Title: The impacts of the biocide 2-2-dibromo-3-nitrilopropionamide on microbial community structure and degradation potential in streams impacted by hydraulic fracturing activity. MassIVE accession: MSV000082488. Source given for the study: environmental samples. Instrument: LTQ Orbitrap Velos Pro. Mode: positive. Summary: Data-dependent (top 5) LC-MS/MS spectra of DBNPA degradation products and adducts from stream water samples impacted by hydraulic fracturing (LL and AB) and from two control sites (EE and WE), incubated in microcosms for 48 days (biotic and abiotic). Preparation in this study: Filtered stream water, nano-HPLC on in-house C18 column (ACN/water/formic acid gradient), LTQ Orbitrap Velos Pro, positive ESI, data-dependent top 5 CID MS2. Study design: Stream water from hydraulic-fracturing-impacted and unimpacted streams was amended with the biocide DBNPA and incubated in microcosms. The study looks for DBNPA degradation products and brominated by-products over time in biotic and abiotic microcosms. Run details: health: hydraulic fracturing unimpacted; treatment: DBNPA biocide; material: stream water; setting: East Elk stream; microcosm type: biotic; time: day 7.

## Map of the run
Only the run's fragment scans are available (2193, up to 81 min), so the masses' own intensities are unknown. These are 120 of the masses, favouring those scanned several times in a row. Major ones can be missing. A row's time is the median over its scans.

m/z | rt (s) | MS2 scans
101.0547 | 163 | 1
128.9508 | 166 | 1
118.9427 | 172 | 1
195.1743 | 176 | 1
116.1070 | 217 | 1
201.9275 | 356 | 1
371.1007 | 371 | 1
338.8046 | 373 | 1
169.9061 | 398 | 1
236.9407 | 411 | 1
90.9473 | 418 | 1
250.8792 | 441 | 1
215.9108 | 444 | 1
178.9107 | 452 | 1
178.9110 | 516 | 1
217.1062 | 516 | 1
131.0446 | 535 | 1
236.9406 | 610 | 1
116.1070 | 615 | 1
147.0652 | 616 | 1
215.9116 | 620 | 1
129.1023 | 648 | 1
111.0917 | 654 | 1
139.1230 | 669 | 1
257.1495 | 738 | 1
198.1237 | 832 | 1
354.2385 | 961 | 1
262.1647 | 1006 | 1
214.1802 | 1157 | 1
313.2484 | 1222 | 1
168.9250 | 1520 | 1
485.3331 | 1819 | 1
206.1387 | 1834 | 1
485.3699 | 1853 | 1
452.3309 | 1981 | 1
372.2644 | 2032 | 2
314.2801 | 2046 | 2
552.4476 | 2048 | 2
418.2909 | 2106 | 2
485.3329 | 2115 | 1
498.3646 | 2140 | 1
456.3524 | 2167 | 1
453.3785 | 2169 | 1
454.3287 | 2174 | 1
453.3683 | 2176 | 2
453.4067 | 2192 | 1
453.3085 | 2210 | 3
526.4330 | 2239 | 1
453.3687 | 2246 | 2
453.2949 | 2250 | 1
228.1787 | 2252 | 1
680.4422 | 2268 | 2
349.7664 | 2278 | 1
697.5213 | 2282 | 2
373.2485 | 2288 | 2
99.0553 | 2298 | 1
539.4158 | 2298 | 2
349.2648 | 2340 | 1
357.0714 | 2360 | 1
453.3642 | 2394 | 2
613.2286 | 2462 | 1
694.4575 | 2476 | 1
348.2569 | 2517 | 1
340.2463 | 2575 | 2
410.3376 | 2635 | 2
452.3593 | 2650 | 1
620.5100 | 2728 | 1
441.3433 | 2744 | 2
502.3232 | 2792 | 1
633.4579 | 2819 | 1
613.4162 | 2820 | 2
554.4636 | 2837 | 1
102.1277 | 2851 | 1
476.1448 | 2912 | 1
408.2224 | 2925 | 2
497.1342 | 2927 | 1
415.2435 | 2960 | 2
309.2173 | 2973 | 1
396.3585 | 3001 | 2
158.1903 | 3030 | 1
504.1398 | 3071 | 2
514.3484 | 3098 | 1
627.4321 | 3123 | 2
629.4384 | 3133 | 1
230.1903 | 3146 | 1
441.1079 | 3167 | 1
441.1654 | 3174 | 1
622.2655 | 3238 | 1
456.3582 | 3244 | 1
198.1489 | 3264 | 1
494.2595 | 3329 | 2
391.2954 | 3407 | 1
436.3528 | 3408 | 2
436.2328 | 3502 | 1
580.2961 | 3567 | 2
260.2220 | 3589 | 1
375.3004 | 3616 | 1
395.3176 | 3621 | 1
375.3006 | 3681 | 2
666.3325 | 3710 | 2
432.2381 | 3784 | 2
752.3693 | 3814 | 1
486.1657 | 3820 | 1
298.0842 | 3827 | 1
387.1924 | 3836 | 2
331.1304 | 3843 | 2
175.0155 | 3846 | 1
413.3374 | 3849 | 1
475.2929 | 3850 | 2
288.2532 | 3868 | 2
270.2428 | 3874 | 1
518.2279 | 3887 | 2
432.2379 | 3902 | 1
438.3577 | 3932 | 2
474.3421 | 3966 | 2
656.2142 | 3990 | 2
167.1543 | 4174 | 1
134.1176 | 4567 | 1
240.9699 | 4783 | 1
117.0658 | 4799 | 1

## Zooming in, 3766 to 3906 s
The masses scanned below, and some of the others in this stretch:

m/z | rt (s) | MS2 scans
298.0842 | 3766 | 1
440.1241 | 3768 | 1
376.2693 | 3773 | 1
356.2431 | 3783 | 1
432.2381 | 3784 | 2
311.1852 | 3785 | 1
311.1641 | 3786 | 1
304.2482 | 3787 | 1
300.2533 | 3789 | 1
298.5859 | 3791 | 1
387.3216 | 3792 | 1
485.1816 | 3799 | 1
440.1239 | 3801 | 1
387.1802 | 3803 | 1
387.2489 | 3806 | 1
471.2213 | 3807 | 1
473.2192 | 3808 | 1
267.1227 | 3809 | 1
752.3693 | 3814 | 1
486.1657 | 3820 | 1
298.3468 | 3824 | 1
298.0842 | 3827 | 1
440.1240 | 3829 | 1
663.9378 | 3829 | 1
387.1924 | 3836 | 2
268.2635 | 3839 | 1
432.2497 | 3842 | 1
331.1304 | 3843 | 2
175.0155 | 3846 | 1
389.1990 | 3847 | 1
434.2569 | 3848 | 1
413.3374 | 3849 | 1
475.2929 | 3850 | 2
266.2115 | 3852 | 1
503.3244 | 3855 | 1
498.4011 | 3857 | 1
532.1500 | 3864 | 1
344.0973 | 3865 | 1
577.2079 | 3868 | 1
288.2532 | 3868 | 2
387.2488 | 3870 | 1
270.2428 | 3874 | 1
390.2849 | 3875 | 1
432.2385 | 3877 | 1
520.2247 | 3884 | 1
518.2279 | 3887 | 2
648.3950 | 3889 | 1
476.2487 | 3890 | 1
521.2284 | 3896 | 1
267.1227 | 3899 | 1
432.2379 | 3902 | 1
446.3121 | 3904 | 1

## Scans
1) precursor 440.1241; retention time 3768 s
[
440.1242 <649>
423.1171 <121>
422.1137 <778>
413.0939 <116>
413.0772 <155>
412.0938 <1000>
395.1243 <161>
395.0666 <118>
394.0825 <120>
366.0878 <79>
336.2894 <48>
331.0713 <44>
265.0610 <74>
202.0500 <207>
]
Likely formula C25H17N3O5 ([M+H]+, ion C25H18N3O5+).
Peak formulas, by exact mass: 202.0500 = C11H8NO3+; 265.0610 = C15H9N2O3+ loss of C10H9NO2; 331.0713 = C19H11N2O4+ loss of C6H7NO; 366.0878 = C22H12N3O3+ loss of C3H6O2; 394.0825 = C23H12N3O4+ loss of C2H6O; 395.1243 = C24H17N3O3+•; 412.0938 = C23H14N3O5+ loss of C2H4; 422.1137 = C25H16N3O4+ loss of H2O; 440.1242 = precursor

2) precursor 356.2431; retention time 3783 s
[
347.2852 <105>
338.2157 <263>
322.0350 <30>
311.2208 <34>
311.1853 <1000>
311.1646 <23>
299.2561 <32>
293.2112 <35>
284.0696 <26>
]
Neutral losses: C2H7N to 311.1853. Ranked ion formulas (unconfirmed): C19H34NO5+, score 0.09. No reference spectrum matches.

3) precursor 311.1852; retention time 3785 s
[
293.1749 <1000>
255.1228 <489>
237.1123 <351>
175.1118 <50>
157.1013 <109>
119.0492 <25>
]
Likely formula C17H26O5 ([M+H]+, ion C17H27O5+).
Peak formulas, by exact mass: 157.1013 = C12H13+; 175.1118 = C12H15O+ loss of C5H12O4; 237.1123 = C13H17O4+ loss of C4H10O; 255.1228 = C13H19O5+ loss of C4H8; 293.1749 = C17H25O4+ loss of H2O

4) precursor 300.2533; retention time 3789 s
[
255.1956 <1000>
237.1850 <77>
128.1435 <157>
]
Ion formula C17H34NO3+; adduct and structure open.
Peak formulas, by exact mass: 128.1435 = C8H18N+ loss of C9H16O3; 237.1850 = C15H25O2+; 255.1956 = C15H27O3+ loss of C2H7N

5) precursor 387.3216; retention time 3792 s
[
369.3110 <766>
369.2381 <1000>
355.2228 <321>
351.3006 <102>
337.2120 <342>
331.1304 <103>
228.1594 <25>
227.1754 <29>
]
Neutral losses: H2O to 369.3110, 2 H2O to 351.3006. Formula: undetermined. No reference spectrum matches.

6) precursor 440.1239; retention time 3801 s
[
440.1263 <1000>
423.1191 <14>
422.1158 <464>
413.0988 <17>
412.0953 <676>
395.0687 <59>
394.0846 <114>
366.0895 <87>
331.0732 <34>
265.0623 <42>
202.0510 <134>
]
Likely formula C25H17N3O5 ([M+H]+, ion C25H18N3O5+).
Peak formulas, by exact mass: 202.0510 = C11H8NO3+; 265.0623 = C15H9N2O3+ loss of C10H9NO2; 394.0846 = C23H12N3O4+ loss of C2H6O; 412.0953 = C23H14N3O5+ loss of C2H4; 422.1158 = C25H16N3O4+ loss of H2O; 440.1263 = precursor

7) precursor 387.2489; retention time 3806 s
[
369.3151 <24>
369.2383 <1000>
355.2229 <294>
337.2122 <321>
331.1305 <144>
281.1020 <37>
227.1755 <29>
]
Likely formula C19H34N2O6 ([M+H]+, ion C19H35N2O6+).
Ranked candidates for C19H34N2O6 [M+H]+: 0.14 COC(=O)CCCCC(=O)NCCCCCCNC(=O)CCCCC(=O)O (in silico); 0.86 not listed
Peak formulas, by exact mass: 337.2122 = C18H29N2O4+; 355.2229 = C18H31N2O5+ loss of CH4O; 369.2383 = C19H33N2O5+ loss of H2O

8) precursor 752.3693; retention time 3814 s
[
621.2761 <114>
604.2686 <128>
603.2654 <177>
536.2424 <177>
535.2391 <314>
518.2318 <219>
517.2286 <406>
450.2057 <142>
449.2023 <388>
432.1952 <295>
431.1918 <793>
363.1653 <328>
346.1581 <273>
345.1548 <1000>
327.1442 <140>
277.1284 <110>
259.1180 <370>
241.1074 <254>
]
Likely formula C34H54O17 ([M+NH4]+, ion C34H58NO17+). Likely class: Carboxylic acids and derivatives.
Ranked candidates for C34H54O17 [M+NH4]+: 0.16 CCOC(=O)CC(C)OC(=O)CC(C)OC(=O)CC(C)OC(=O)CC(C)OC(=O)CC(C)OC(=O)CC(C)OC(=O)CC(C)OC(=O)CC(C)O (in silico); 0.84 not listed
Peak formulas, by exact mass: 241.1074 = C12H17O5+; 259.1180 = C12H19O6+; 277.1284 = C12H21O7+; 327.1442 = C16H23O7+; 345.1548 = C16H25O8+; 363.1653 = C16H27O9+; 431.1918 = C20H31O10+; 449.2023 = C20H33O11+; 517.2286 = C24H37O12+; 535.2391 = C24H39O13+; 603.2654 = C28H43O14+ loss of C6H15NO3; 604.2686 = C28H44O14+•; 621.2761 = C28H45O15+ loss of C6H13NO2

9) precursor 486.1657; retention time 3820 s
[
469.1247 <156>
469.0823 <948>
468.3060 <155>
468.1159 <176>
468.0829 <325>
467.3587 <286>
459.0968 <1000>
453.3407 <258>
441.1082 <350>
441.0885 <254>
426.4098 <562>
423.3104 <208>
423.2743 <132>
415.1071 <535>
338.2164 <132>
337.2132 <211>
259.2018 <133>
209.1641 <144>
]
Neutral losses: C2H7N to 441.1082. Formula: undetermined. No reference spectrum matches.

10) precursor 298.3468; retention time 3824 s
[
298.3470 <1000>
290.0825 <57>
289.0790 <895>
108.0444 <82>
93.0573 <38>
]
Tentative composition C20H44N+.

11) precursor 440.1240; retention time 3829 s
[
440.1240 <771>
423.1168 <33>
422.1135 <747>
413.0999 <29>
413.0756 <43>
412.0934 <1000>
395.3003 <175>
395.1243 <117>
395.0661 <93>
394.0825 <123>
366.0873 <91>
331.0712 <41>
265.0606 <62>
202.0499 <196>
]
Likely formula C25H17N3O5 ([M+H]+, ion C25H18N3O5+).
Peak formulas, by exact mass: 202.0499 = C11H8NO3+; 265.0606 = C15H9N2O3+ loss of C10H9NO2; 331.0712 = C19H11N2O4+ loss of C6H7NO; 366.0873 = C22H12N3O3+ loss of C3H6O2; 394.0825 = C23H12N3O4+ loss of C2H6O; 395.1243 = C24H17N3O3+•; 412.0934 = C23H14N3O5+ loss of C2H4; 422.1135 = C25H16N3O4+ loss of H2O; 440.1240 = precursor

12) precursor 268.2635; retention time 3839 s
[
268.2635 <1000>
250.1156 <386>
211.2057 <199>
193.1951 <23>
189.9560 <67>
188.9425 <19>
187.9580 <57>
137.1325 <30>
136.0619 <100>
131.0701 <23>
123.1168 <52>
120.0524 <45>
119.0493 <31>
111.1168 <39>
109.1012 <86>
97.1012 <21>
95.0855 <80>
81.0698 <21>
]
By mass alone: 137.1325 C10H17+, 123.1168 C9H15+, 111.1168 C8H15+, 109.1012 C8H13+, 97.1012 C7H13+, 95.0855 C7H11+, 81.0698 C6H9+. Formula: undetermined. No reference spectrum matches.

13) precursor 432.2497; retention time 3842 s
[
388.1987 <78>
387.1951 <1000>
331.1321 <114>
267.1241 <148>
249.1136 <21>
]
Ranked ion formulas (unconfirmed): C21H39NO6P+, score 0.17. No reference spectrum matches.

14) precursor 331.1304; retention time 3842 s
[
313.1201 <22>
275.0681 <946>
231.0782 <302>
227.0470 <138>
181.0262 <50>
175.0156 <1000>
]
Tentative composition C15H24O6P+.
Ranked candidates for C15H23O6P [M+H]+: 0.15 CCCCOP(=O)(OCC1(CO)COC1)Oc1ccccc1 (in silico); 0.85 not listed
Peak formulas, by exact mass: 175.0156 = C6H8O4P+ loss of C9H16O2; 181.0262 = C5H10O5P+ loss of C10H14O; 227.0470 = C10H12O4P+ loss of C5H12O2; 231.0782 = C10H16O4P+ loss of C5H8O2; 275.0681 = C11H16O6P+ loss of C4H8

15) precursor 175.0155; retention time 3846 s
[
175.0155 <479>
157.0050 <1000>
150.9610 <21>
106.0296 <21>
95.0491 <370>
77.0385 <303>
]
Neutral losses: H2O to 157.0050, HPO3 to 95.0491, H3PO4 to 77.0385. Ranked ion formulas (unconfirmed): C6H8O4P+, score 0.58; C7H8ClO3+, score 0.38. Top candidate: [M+H]+ of C6H7O4P. If C6H8O4P+: fragment formulas: 157.0050 C6H6O3P+, 95.0491 C6H7O+, 77.0385 C6H5+. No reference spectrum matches.

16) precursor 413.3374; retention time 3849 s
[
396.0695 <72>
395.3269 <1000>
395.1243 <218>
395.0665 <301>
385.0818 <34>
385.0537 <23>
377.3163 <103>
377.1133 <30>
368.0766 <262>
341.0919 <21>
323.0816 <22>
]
Neutral losses: H2O to 395.3269, 2 H2O to 377.3163. Formula: undetermined. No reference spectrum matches.

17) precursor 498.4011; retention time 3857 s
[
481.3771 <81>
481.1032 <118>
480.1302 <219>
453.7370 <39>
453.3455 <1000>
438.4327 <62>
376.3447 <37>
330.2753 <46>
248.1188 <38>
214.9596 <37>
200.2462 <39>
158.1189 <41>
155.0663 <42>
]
Neutral losses: C2H7N to 453.3455. Formula: undetermined. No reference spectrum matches.

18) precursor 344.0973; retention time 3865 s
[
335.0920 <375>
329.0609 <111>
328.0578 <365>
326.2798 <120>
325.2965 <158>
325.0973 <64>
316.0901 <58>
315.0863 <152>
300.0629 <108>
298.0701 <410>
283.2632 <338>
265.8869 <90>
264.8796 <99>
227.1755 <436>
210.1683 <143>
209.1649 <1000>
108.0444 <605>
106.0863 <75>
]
By mass alone: 106.0863 C4H12NO2+. Ranked ion formulas (unconfirmed): C14H23BrN3O2+, score 0.10. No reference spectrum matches.

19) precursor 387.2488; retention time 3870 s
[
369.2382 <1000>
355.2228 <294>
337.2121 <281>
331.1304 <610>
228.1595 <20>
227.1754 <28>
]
Likely formula C19H34N2O6 ([M+H]+, ion C19H35N2O6+).
Ranked candidates for C19H34N2O6 [M+H]+: 0.12 COC(=O)CCCCC(=O)NCCCCCCNC(=O)CCCCC(=O)O (in silico); 0.88 not listed
Peak formulas, by exact mass: 337.2121 = C18H29N2O4+; 355.2228 = C18H31N2O5+ loss of CH4O; 369.2382 = C19H33N2O5+ loss of H2O

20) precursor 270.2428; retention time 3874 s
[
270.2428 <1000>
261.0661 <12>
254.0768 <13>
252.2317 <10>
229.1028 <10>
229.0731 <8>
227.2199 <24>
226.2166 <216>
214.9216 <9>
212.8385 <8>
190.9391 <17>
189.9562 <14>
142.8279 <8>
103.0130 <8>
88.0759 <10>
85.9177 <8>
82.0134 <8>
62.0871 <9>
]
Likely formula C16H31NO2 ([M+H]+, ion C16H32NO2+).
Ranked candidates: 0.17 Lauryl diethanolamide, CCCCCCCCCCCC(=O)N(CCO)CCO as [M+H-H2O]+; 0.04 CCCC(CCC)CCCC12COCCN1CCO2 as [M+H]+; 0.79 not listed
Peak formulas, by exact mass: 88.0759 = C4H10NO+ loss of C12H22O; 226.2166 = C14H28NO+ loss of C2H4O; 252.2317 = C16H30NO+ loss of H2O; 270.2428 = precursor

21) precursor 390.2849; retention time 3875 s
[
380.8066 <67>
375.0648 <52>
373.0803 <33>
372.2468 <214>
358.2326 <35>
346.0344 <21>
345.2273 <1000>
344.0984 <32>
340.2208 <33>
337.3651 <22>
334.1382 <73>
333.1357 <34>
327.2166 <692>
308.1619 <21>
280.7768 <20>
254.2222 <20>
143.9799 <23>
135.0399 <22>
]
Neutral losses: C2H7N to 345.2273. Ranked ion formulas (unconfirmed): C20H40NO6+, score 0.33. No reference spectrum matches.

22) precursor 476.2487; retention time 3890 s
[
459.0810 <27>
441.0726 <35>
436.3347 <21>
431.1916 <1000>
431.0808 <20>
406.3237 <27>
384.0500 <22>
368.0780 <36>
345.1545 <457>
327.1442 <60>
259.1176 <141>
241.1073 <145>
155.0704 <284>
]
Neutral losses: C2H7N to 431.1916. Ranked ion formulas (unconfirmed): C22H38NO10+, score 0.38. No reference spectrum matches.

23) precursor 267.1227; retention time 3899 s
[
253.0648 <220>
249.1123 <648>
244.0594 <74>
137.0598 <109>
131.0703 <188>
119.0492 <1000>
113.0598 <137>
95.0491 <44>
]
Ion formula C14H19O5+; adduct and structure open.
Peak formulas, by exact mass: 95.0491 = C6H7O+ loss of C8H12O4; 113.0598 = C6H9O2+ loss of C8H10O3; 119.0492 = C8H7O+ loss of C6H12O4; 131.0703 = C6H11O3+ loss of C8H8O2; 137.0598 = C8H9O2+ loss of C6H10O3; 249.1123 = C14H17O4+ loss of H2O

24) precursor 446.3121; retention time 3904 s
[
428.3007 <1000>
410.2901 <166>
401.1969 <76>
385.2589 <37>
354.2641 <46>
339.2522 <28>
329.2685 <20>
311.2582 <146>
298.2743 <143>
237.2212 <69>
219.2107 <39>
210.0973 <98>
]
Neutral losses: H2O to 428.3007, 2 H2O to 410.2901. Ranked ion formulas (unconfirmed): C23H44NO7+, score 0.74. Top candidate: [M+H]+ of C23H43NO7. If C23H44NO7+: fragments: 428.3007 C23H42NO6+, 410.2901 C23H40NO5+, 354.2641 C20H36NO4+, 311.2582 C19H35O3+, 298.2743 C18H36NO2+, 237.2212 C16H29O+, 210.0973 C7H16NO6+. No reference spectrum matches.

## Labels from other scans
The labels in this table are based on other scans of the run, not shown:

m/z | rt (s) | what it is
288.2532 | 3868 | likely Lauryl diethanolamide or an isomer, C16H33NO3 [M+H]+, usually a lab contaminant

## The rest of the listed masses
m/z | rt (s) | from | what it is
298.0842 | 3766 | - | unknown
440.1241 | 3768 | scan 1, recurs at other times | probably C25H17N3O5 [M+H]+ (perhaps background, or a peak's tail)
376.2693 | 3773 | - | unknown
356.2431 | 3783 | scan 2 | unknown
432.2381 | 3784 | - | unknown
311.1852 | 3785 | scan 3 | probably C17H26O5 [M+H]+
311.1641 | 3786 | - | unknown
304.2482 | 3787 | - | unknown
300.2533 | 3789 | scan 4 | C17H34NO3+
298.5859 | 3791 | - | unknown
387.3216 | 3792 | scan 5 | unknown
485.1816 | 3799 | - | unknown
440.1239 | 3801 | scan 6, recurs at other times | probably C25H17N3O5 [M+H]+ (perhaps background, or a peak's tail)
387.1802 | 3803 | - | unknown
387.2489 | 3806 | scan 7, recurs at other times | probably C19H34N2O6 [M+H]+ (perhaps background, or a peak's tail)
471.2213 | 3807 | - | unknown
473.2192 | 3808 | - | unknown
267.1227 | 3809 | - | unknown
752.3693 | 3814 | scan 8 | probably C34H54O17 [M+NH4]+
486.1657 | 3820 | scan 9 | unknown
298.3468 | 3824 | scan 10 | tentatively C20H44N+
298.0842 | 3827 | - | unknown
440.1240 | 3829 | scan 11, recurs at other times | probably C25H17N3O5 [M+H]+ (perhaps background, or a peak's tail)
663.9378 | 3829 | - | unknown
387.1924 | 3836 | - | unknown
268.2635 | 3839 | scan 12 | unknown
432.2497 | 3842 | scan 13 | unknown
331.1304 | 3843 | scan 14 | tentatively C15H24O6P+
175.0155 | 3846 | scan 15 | unknown
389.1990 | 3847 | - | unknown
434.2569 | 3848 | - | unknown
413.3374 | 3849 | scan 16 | unknown
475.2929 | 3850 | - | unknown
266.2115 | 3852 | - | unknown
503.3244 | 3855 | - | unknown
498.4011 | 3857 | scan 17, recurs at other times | unknown (perhaps background, or a peak's tail)
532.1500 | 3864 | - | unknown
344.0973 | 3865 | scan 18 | unknown
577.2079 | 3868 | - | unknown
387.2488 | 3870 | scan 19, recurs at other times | probably C19H34N2O6 [M+H]+ (perhaps background, or a peak's tail)
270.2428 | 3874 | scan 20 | probably C16H31NO2 [M+H]+
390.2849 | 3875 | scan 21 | unknown
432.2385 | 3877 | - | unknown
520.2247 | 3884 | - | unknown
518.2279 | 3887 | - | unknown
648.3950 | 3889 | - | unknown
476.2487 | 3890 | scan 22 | unknown
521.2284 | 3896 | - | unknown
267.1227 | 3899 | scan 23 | C14H19O5+
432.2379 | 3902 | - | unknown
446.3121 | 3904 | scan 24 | unknown